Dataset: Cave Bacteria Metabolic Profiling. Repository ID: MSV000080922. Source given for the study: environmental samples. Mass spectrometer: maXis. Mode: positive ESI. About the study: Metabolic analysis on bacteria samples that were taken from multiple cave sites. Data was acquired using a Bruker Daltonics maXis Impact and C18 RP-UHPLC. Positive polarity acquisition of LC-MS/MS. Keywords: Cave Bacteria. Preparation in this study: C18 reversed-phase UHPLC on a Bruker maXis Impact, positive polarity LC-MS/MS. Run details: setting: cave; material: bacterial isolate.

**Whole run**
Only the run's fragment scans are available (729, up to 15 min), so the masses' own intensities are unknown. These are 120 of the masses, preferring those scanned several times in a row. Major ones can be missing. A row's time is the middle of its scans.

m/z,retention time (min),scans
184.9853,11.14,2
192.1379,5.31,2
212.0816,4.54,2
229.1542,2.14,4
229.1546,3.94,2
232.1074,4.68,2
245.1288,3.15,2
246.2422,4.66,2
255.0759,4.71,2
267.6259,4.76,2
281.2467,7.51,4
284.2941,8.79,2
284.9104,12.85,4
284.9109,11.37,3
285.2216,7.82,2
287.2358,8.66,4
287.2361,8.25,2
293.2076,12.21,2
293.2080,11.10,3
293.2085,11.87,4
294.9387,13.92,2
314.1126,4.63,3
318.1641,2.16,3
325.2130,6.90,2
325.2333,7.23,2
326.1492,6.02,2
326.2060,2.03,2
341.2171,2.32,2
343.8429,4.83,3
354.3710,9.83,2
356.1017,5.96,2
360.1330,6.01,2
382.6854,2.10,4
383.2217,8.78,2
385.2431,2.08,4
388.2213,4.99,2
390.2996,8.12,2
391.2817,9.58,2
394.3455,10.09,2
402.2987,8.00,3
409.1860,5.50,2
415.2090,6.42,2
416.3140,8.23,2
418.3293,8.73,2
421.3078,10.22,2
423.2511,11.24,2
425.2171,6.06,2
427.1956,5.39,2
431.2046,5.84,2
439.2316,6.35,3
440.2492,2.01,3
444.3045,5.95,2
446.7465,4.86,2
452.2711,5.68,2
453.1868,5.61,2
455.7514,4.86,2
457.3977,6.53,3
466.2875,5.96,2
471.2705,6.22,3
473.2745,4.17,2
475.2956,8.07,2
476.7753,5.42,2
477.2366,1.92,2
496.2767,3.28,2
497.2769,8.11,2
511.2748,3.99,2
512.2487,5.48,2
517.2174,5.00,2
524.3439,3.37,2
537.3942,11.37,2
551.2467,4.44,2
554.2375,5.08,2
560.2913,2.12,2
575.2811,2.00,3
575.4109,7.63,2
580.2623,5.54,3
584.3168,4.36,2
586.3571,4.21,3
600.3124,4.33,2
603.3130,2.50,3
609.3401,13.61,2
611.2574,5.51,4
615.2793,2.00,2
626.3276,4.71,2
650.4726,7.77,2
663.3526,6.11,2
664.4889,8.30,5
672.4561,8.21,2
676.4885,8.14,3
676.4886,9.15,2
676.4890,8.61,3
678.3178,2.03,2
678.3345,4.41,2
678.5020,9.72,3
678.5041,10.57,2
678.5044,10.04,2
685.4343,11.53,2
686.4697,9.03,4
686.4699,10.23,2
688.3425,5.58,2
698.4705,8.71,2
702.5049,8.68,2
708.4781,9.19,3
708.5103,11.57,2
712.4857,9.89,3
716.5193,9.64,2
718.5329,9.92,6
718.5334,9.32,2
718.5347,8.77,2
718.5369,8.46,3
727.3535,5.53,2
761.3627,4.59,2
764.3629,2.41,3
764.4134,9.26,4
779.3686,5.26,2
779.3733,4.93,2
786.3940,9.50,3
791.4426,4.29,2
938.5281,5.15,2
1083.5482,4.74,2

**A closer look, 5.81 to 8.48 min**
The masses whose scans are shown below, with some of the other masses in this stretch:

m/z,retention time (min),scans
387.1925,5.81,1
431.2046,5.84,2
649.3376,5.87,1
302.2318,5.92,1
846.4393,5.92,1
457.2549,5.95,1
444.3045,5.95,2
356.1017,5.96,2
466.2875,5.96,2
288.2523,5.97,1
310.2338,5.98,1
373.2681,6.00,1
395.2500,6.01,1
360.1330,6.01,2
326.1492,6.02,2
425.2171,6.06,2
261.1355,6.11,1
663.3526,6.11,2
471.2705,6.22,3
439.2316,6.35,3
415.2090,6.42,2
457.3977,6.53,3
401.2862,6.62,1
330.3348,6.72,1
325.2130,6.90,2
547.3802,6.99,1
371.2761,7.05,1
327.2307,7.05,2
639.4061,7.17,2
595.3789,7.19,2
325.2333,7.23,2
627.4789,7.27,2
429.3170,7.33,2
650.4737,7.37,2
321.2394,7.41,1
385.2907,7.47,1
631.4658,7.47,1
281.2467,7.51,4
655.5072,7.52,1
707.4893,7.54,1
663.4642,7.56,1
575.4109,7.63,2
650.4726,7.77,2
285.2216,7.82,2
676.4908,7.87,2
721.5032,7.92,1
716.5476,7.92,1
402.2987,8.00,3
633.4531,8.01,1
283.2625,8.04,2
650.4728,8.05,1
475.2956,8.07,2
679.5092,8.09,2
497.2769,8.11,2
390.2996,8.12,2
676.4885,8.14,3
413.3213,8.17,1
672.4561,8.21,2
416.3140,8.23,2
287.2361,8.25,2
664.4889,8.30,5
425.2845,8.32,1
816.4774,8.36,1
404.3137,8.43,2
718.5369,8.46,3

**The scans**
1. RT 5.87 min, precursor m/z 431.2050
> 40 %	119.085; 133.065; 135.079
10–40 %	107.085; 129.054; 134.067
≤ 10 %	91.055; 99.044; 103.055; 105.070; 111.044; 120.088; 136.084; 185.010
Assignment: Tentative composition C24H31O7+. Estimated probability 0.58.
Fragment ions:
  m/z 91.055 C7H7+
  m/z 99.044 C5H7O2+
  m/z 103.055 C8H7+
  m/z 105.070 C8H9+
  m/z 107.085 C8H11+
  m/z 111.044 C6H7O2+
  m/z 119.085 C9H11+
  m/z 129.054 C6H9O3+
  m/z 133.065 C9H9O+
  m/z 135.079 C9H11O+
  m/z 185.010 C7H5O6+

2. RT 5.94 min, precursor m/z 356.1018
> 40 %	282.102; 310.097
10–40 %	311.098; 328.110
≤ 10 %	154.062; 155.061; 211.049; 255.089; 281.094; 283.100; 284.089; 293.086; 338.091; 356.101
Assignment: [M+H]+ of C21H13N3O3; a weak lead is Pityriacitrin B, O=C(O)c1cc2c([nH]c3ccccc32)c(C(=O)c2c[nH]c3ccccc23)n1 or something close to it. Estimated probability 0.51.
Fragment ions:
  m/z 155.061 C10H7N2+
  m/z 211.049 C12H7N2O2+
  m/z 282.102 C19H12N3+
  m/z 310.097 C20H12N3O+
  m/z 328.110 C20H14N3O2+
  m/z 338.091 C21H12N3O2+
  m/z 356.101 C21H14N3O3+ precursor
Possible structures for C21H13N3O3 [M+H]+ (probability):
  Pityriacitrin B, O=C(O)c1cc2c([nH]c3ccccc32)c(C(=O)c2c[nH]c3ccccc23)n1: 0.43
  O=C(O)c1cc2c([nH]c3ccccc32)c(=O)c(-c2c[nH]c3ccccc23)n1: 0.10
  not listed: 0.47

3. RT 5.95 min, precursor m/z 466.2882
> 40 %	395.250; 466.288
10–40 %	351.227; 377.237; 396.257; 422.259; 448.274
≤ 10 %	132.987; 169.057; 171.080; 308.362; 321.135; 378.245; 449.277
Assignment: C22H41N3NaO6+; most likely C22H41N3O6 as [M+Na]+. No structure assigned. A better scan would help confirm this. Estimated probability 0.87.
Fragment ions:
  m/z 132.987 C2HN2O5+
  m/z 169.057 C5H10N2NaO3+
  m/z 422.259 C20H37N3NaO5+
  m/z 448.274 C22H39N3NaO5+
  m/z 466.288 C22H41N3NaO6+ precursor

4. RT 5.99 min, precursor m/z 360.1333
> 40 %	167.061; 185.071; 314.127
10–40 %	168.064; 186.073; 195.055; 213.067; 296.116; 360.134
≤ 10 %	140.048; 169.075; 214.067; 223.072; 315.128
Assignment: Likely O=C(NC(Cc1ccccc1)C(=O)O)c1nccc2c1[nH]c1ccccc12 (C21H17N3O3, [M+H]+). Estimated probability 0.73. Class: Carboxylic acids and derivatives.
Fragment ions:
  m/z 140.048 C10H6N+
  m/z 167.061 C11H7N2+ (piece *c1nccc2c1[nH]c1ccccc12)
  m/z 169.075 C11H9N2+ (piece *c1nccc2c1[nH]c1ccccc12)
  m/z 185.071 C11H9N2O+
  m/z 195.055 C12H7N2O+ (piece *C(=O)c1nccc2c1[nH]c1ccccc12)
  m/z 213.067 C12H9N2O2+
  m/z 296.116 C20H14N3+
  m/z 314.127 C20H16N3O+
  m/z 360.134 C21H18N3O3+ precursor
Possible structures for C21H17N3O3 [M+H]+ (probability):
  O=C(NC(Cc1ccccc1)C(=O)O)c1nccc2c1[nH]c1ccccc12: 0.73
  O=C(NC(Cc1ccccc1)C(=O)O)c1cc2c(cn1)[nH]c1ccccc12: 0.06
  not listed: 0.21

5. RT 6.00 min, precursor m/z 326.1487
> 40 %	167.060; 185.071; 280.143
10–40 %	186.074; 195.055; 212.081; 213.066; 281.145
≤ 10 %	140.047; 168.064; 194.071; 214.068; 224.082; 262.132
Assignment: C18H20N3O3+; most likely C18H19N3O3 as [M+H]+. No structure assigned. Estimated probability 0.99.
Fragment ions:
  m/z 167.060 C11H7N2+
  m/z 185.071 C11H9N2O+
  m/z 194.071 C12H8N3+
  m/z 195.055 C12H7N2O+
  m/z 212.081 C12H10N3O+
  m/z 213.066 C12H9N2O2+
  m/z 224.082 C13H10N3O+
  m/z 262.132 C17H16N3+
  m/z 280.143 C17H18N3O+
Possible structures for C18H19N3O3 [M+H]+ (probability):
  CCC(C)C(NC(=O)c1cc2c(cn1)[nH]c1ccccc12)C(=O)O: 0.12
  CCC(C)C(NC(=O)c1nccc2c1[nH]c1ccccc12)C(=O)O (in silico): 0.09
  CC(C)CC(NC(=O)c1cc2c(cn1)[nH]c1ccccc12)C(=O)O: 0.05
  not listed: 0.74

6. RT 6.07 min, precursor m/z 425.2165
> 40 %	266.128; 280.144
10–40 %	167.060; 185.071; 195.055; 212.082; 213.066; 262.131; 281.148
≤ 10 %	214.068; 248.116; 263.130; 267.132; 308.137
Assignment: C23H29N4O4+; most likely C23H28N4O4 as [M+H]+. No structure assigned. Estimated probability 0.98. Class: Carboxylic acids and derivatives.
Fragment ions:
  m/z 167.060 C11H7N2+
  m/z 185.071 C11H9N2O+
  m/z 195.055 C12H7N2O+
  m/z 212.082 C12H10N3O+
  m/z 213.066 C12H9N2O2+
  m/z 266.128 C16H16N3O+
  m/z 280.144 C17H18N3O+
  m/z 308.137 C18H18N3O2+
Possible structures for C23H28N4O4 [M+H]+ (probability):
  CC(C)CC(NC(=O)c1cc2c(cn1)[nH]c1ccccc12)C(=O)NC(C(=O)O)C(C)C: 0.22
  CCC(C)C(NC(=O)c1cc2c(cn1)[nH]c1ccccc12)C(=O)NC(C(=O)O)C(C)C: 0.19
  not listed: 0.59

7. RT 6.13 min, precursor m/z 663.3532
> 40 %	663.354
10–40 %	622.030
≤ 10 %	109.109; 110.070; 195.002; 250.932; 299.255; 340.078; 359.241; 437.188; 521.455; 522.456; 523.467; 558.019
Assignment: Tentative composition C30H56NaO14+. Another ion of the same compound would help confirm this. Estimated probability 0.66.
Fragment ions:
  m/z 299.255 C18H35O3+
  m/z 437.188 C15H33O14+
  m/z 663.354 C30H56NaO14+ precursor

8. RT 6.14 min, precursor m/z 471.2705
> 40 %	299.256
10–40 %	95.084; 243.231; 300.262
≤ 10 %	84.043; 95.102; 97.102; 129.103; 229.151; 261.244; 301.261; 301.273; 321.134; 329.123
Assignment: Likely the lipid LPG 15:0 (C21H43O9P, [M+H]+). Estimated probability 0.75.
Fragment ions:
  m/z 95.084 C7H11+
  m/z 97.102 C7H13+
  m/z 243.231 C15H31O2+
  m/z 261.244 C15H33O3+
  m/z 299.256 C18H35O3+
  m/z 301.273 C18H37O3+
  m/z 321.134 C10H26O9P+

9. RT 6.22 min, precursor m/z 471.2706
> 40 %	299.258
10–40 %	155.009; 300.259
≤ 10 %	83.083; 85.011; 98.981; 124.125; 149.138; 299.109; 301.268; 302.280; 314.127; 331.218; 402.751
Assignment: Likely the lipid LPG 15:0 (C21H43O9P, [M+H]+). Estimated probability 0.75.
Fragment ions:
  m/z 155.009 C3H8O5P+
  m/z 299.258 C18H35O3+

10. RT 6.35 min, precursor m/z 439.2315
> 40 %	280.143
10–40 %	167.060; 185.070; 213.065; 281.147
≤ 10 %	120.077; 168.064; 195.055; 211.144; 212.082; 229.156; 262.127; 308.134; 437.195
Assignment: C24H31N4O4+; most likely C24H30N4O4 as [M+H]+. No structure assigned. Estimated probability 0.94. Class: Carboxylic acids and derivatives.
Fragment ions:
  m/z 120.077 C3H10N3O2+
  m/z 167.060 C11H7N2+
  m/z 185.070 C11H9N2O+
  m/z 195.055 C12H7N2O+
  m/z 211.144 C11H19N2O2+
  m/z 212.082 C12H10N3O+
  m/z 213.065 C12H9N2O2+
  m/z 229.156 C11H21N2O3+
  m/z 280.143 C17H18N3O+

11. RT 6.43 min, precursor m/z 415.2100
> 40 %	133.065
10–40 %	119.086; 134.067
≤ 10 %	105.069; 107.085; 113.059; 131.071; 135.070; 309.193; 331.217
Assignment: Ion formula C24H31O6+; adduct and structure open. A better scan would help confirm this. Estimated probability 0.90.
Fragment ions:
  m/z 105.069 C8H9+
  m/z 113.059 C6H9O2+
  m/z 119.086 C9H11+
  m/z 133.065 C9H9O+
Possible structures for C24H30O6 [M+H]+ (probability):
  Dimethyldibenzylidene sorbitol, Cc1ccc(C2OC3COC(c4ccc(C)c(C)c4)OC3C(C(O)CO)O2)cc1C: 0.07
  CCc1ccc(C2OC3COC(c4ccc(CC)cc4)OC3C(C(O)CO)O2)cc1: 0.04
  not listed: 0.89

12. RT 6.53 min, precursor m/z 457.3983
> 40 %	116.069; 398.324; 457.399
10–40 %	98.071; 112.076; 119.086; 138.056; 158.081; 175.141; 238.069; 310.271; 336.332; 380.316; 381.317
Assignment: Mass differences fit C3H9N to 398.324. Small ions: 116.069 C5H10NO2+. Tentative formulas, best first: C26H53N2O4+, score 0.13. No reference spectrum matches.

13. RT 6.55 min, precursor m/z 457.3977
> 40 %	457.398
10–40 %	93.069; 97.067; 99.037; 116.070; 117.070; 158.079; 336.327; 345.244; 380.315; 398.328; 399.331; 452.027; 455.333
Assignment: Mass differences fit C3H9N to 398.328. Small ions: 116.070 C5H10NO2+. Tentative formulas, best first: C26H53N2O4+, score 0.10. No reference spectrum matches.

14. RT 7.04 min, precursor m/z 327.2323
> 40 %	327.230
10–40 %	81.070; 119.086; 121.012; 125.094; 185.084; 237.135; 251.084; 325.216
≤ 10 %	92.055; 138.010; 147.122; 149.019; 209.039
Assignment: Tentative composition C22H31O2+.

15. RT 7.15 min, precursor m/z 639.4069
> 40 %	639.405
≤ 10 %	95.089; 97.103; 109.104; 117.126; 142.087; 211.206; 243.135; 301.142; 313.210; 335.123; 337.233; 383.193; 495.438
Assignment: [M+Na]+ of C33H60O10; best candidate, uncertain: Nonoxynol-9, CCCCCCCCCc1ccc(OCCOCCOCCOCCOCCOCCOCCOCCOCCO)cc1. Another ion of the same compound would help confirm this. Estimated probability 0.52.
Fragment ions:
  m/z 97.103 C7H13+
  m/z 117.126 C7H17O+
  m/z 211.206 C14H27O+
  m/z 243.135 C14H20NaO2+
  m/z 313.210 C19H30NaO2+
  m/z 337.233 C18H34NaO4+
  m/z 383.193 C16H31O10+
  m/z 639.405 C33H60NaO10+ precursor

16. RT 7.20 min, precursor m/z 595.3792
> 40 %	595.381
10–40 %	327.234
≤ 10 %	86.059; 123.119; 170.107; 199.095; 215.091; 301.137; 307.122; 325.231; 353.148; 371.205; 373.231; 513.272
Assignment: Tentative composition C31H56NaO9+. Another ion of the same compound would help confirm this.

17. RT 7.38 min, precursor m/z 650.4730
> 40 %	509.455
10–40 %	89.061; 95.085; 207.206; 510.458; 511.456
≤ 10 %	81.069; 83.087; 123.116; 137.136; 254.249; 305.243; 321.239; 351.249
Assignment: PE 29:0, C34H68NO8P, [M+H]+; phosphatidylethanolamine by its class-specific fragments.
Fragment ions:
  m/z 81.069 C6H9+
  m/z 83.087 C6H11+
  m/z 95.085 C7H11+
  m/z 123.116 C9H15+
  m/z 254.249 C16H32NO+
  m/z 321.239 C20H33O3+
  m/z 509.455 C32H61O4+

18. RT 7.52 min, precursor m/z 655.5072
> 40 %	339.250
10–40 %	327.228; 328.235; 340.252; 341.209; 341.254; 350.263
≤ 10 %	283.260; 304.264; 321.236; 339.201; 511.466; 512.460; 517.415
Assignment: Formula: undetermined. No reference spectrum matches.

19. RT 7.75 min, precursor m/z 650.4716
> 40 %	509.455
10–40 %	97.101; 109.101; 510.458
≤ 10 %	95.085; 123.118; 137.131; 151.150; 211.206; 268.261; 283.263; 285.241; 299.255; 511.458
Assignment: Level 3: PE 29:0 | C34H68NO8P | [M+H]+.
Fragment ions:
  m/z 95.085 C7H11+
  m/z 97.101 C7H13+
  m/z 109.101 C8H13+
  m/z 123.118 C9H15+
  m/z 137.131 C10H17+
  m/z 151.150 C11H19+
  m/z 211.206 C14H27O+
  m/z 268.261 C17H34NO+
  m/z 283.263 C18H35O2+
  m/z 285.241 C17H33O3+
  m/z 299.255 C18H35O3+
  m/z 509.455 C32H61O4+

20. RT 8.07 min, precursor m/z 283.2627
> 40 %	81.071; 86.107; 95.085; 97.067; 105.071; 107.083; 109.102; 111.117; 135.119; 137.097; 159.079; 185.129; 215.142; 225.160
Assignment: Tentative composition C18H35O2+. Some main peaks are unassigned, so the spectrum may be mixed.

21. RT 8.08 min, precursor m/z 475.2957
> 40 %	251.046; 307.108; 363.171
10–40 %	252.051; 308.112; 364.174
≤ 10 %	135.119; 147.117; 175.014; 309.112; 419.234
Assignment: [M+H]+ of C28H43O4P; best candidate, uncertain: bis(2,4-ditert-butylphenyl) hydrogen phosphate, CC(C)(C)c1ccc(OP(=O)(O)Oc2ccc(C(C)(C)C)cc2C(C)(C)C)c(C(C)(C)C)c1. Estimated probability 0.56. Class: Organic phosphoric acids and derivatives.
Fragment ions:
  m/z 175.014 C6H8O4P+
  m/z 251.046 C12H12O4P+
  m/z 307.108 C16H20O4P+
  m/z 363.171 C20H28O4P+
  m/z 419.234 C24H36O4P+
Possible structures for C28H43O4P [M+H]+ (probability):
  bis(2,4-ditert-butylphenyl) hydrogen phosphate, CC(C)(C)c1ccc(OP(=O)(O)Oc2ccc(C(C)(C)C)cc2C(C)(C)C)c(C(C)(C)C)c1: 0.56
  not listed: 0.44

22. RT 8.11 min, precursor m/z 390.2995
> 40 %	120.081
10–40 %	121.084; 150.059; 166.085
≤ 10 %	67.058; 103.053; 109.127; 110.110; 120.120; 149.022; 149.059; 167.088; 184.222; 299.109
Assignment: [M+H]+ of C24H39NO3. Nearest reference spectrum Phe-C15:0, CCCCCCCCCCCCCCC(=O)NC(Cc1ccccc1)C(=O)O; the fit is partial, so an isomer is as likely. The spectrum does not place double bonds or branches.
Fragment ions:
  m/z 103.053 C8H7+
  m/z 120.081 C8H10N+
  m/z 149.059 C9H9O2+
  m/z 166.085 C9H12NO2+

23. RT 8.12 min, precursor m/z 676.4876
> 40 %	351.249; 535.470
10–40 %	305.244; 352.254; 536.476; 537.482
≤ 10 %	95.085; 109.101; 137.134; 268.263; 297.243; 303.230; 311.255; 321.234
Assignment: phosphatidylethanolamine; PE 31:1; C36H70NO8P; [M+H]+.
Fragment ions:
  m/z 95.085 C7H11+
  m/z 109.101 C8H13+
  m/z 137.134 C10H17+
  m/z 268.263 C17H34NO+
  m/z 297.243 C18H33O3+
  m/z 303.230 C20H31O2+
  m/z 311.255 C19H35O3+
  m/z 535.470 C34H63O4+

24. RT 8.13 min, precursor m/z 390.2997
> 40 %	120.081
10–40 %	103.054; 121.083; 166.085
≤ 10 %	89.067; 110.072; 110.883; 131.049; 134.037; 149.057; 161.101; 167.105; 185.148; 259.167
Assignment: [M+H]+ of C24H39NO3; a weak lead is Phe-C15:0, CCCCCCCCCCCCCCC(=O)NC(Cc1ccccc1)C(=O)O or something close to it. Estimated probability 0.65. Class: Carboxylic acids and derivatives.
Fragment ions:
  m/z 103.054 C8H7+
  m/z 120.081 C8H10N+
  m/z 131.049 C9H7O+
  m/z 166.085 C9H12NO2+
  m/z 167.105 C10H15O2+
  m/z 259.167 C17H23O2+
Possible structures for C24H39NO3 [M+H]+ (probability):
  Phe-C15:0, CCCCCCCCCCCCCCC(=O)NC(Cc1ccccc1)C(=O)O: 0.20
  not listed: 0.80

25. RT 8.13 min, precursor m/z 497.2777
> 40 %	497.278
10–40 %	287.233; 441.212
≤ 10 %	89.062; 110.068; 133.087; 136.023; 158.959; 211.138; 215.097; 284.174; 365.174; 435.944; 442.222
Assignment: Elutes with scan 21, and together they fit one molecule, C28H43O4P, as [M+H]+ there and [M+Na]+ here. That would make the ion C28H43NaO4P+.

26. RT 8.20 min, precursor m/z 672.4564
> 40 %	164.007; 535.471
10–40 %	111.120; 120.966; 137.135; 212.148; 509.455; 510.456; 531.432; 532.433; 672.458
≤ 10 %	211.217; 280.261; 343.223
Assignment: Tentative composition C34H68NNaO8P+. Estimated probability 0.58.
Fragment ions:
  m/z 164.007 C2H8NNaO4P+
  m/z 535.471 C32H64NaO4+
  m/z 672.458 C34H68NNaO8P+ precursor
Possible structures for C34H68NO8P [M+Na]+ (probability):
  CC(C)CCCCCCCCCCCC(=O)OCC(OC(=O)CCCCCCCCCCCC(C)C)OP(=O)(O)OCCN: 0.11
  CC(C)CCCCCCCCCCC(=O)OC(COC(=O)CCCCCCCCCC(C)C(C)C)COP(=O)(O)OCCN: 0.05
  not listed: 0.84

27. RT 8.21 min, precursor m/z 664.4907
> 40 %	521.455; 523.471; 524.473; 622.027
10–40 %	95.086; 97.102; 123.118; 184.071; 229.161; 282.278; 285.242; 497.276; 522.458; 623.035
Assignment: Tentative composition C35H71NO8P+. Estimated probability 0.75. Class: Glycerophospholipids.
Fragment ions:
  m/z 95.086 C7H11+
  m/z 97.102 C7H13+
  m/z 123.118 C9H15+
  m/z 229.161 C16H21O+
  m/z 282.278 C18H36NO+
  m/z 285.242 C17H33O3+
  m/z 523.471 C33H63O4+

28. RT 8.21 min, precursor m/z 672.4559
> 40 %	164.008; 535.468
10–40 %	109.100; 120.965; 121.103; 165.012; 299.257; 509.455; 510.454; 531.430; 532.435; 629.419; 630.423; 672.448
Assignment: Tentative composition C34H68NNaO8P+. Estimated probability 0.56.
Fragment ions:
  m/z 121.103 C9H13+
  m/z 164.008 C2H8NNaO4P+
  m/z 299.257 C18H35O3+
  m/z 629.419 C32H63NaO8P+
Possible structures for C34H68NO8P [M+Na]+ (probability):
  CC(C)CCCCCCCCCCC(=O)OC(COC(=O)CCCCCCCCCC(C)C(C)C)COP(=O)(O)OCCN: 0.08
  not listed: 0.92

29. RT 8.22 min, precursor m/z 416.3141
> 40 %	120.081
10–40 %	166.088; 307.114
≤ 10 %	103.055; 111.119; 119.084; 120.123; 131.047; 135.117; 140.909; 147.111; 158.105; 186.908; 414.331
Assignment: C26H42NO3+; most likely C26H41NO3 as [M+H]+. No structure assigned. Estimated probability 0.84. Class: Carboxylic acids and derivatives.
Fragment ions:
  m/z 103.055 C8H7+
  m/z 119.084 C9H11+
  m/z 120.081 C8H10N+
  m/z 135.117 C10H15+
  m/z 166.088 C9H12NO2+

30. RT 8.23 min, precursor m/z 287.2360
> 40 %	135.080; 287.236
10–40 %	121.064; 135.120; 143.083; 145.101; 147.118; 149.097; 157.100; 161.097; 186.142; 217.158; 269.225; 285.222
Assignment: Ion formula C20H31O+; adduct and structure open. Estimated probability 0.99.
Fragment ions:
  m/z 121.064 C8H9O+
  m/z 135.080 C9H11O+
  m/z 145.101 C11H13+
  m/z 147.118 C11H15+
  m/z 149.097 C10H13O+
  m/z 157.100 C12H13+
  m/z 161.097 C11H13O+
  m/z 217.158 C15H21O+
  m/z 269.225 C20H29+
  m/z 287.236 C20H31O+ precursor

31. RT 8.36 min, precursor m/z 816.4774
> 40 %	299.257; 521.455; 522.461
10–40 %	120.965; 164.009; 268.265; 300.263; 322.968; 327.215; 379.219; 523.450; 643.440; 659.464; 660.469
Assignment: Formula: undetermined. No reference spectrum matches.

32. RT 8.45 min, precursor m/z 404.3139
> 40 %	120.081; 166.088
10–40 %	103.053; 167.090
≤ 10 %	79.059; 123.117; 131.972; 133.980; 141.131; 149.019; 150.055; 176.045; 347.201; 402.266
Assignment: [M+H]+ of C25H41NO3; a weak lead is Phe-C16:0, CCCCCCCCCCCCCCCC(=O)NC(Cc1ccccc1)C(=O)O or something close to it. Estimated probability 0.52. Class: Carboxylic acids and derivatives.
Fragment ions:
  m/z 103.053 C8H7+
  m/z 120.081 C8H10N+
  m/z 123.117 C9H15+
  m/z 150.055 C8H8NO2+
  m/z 166.088 C9H12NO2+

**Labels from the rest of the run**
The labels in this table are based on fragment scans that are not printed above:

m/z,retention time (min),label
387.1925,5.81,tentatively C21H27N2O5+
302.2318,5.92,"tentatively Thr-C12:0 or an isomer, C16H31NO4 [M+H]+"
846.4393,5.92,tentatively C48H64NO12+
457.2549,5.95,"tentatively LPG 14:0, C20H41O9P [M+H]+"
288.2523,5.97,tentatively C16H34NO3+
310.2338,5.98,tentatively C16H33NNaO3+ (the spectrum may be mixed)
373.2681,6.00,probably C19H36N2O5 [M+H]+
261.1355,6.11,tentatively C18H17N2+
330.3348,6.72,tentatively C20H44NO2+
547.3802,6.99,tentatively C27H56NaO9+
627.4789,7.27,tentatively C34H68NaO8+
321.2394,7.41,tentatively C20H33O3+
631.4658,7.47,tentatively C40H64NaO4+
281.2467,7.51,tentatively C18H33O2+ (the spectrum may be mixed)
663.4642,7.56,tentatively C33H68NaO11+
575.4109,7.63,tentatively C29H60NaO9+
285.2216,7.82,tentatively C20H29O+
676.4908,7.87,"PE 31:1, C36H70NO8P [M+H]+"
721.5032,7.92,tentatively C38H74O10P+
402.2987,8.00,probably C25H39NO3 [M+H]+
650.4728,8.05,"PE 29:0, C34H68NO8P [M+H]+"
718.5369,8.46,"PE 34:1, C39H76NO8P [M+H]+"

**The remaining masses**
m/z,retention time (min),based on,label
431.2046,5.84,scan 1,tentatively C24H31O7+
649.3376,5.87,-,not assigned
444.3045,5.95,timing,probably [M+H]+ of the molecule that gives 466.2875 (C22H41N3O6)
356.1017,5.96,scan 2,"tentatively Pityriacitrin B or an isomer, C21H13N3O3 [M+H]+"
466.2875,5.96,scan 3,probably C22H41N3O6 [M+Na]+
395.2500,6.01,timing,probably [M+Na]+ of the molecule that gives 373.2681 (C19H36N2O5)
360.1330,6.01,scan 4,"likely O=C(NC(Cc1ccccc1)C(=O)O)c1nccc2c1[nH]c1ccccc12, C21H17N3O3 [M+H]+"
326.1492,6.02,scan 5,probably C18H19N3O3 [M+H]+
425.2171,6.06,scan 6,probably C23H28N4O4 [M+H]+
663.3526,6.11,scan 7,tentatively C30H56NaO14+
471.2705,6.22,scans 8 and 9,"likely LPG 15:0, C21H43O9P [M+H]+"
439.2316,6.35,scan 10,probably C24H30N4O4 [M+H]+
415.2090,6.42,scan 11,probably C24H31O6+
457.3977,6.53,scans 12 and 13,not assigned
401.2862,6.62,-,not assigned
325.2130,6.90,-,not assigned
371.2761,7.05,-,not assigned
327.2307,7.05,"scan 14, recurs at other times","tentatively C22H31O2+ (perhaps background, or a peak's tail)"
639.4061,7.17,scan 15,"tentatively Nonoxynol-9, C33H60O10 [M+Na]+, usually a lab contaminant"
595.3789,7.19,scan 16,tentatively C31H56NaO9+
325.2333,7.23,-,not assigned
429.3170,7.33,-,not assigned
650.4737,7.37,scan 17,"PE 29:0, C34H68NO8P [M+H]+"
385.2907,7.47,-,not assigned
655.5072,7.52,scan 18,not assigned
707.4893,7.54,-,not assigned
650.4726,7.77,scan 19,"PE 29:0, C34H68NO8P [M+H]+"
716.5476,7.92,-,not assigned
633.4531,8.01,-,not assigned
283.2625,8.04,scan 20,tentatively C18H35O2+ (the spectrum may be mixed)
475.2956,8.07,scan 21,"tentatively bis(2,4-ditert-butylphenyl) hydrogen phosphate, C28H43O4P [M+H]+, usually a lab contaminant"
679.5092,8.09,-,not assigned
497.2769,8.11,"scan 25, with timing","probably [M+Na]+ of the molecule that gives 475.2956 (C28H43O4P), usually a lab contaminant"
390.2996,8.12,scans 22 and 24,"tentatively Phe-C15:0 or an isomer, C24H39NO3 [M+H]+"
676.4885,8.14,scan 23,"PE 31:1, C36H70NO8P [M+H]+"
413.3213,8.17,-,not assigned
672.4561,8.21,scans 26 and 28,tentatively C34H68NNaO8P+
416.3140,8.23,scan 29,probably C26H41NO3 [M+H]+
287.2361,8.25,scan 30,C20H31O+
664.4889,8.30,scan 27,tentatively C35H71NO8P+
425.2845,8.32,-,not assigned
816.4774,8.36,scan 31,not assigned
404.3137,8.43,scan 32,"tentatively Phe-C16:0 or an isomer, C25H41NO3 [M+H]+"

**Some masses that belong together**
- At 5.96 min, 2 masses probably come from one molecule, C22H41N3O6: 466.2875 [M+Na]+ and 444.3045 [M+H]+.
- At 6.00 min, 2 masses probably come from one molecule, C19H36N2O5: 373.2681 [M+H]+ and 395.2500 [M+Na]+.
- At 8.07 min, 2 masses probably come from one molecule, tentatively bis(2,4-ditert-butylphenyl) hydrogen phosphate (C28H43O4P), usually a lab contaminant: 475.2956 [M+H]+ and 497.2769 [M+Na]+.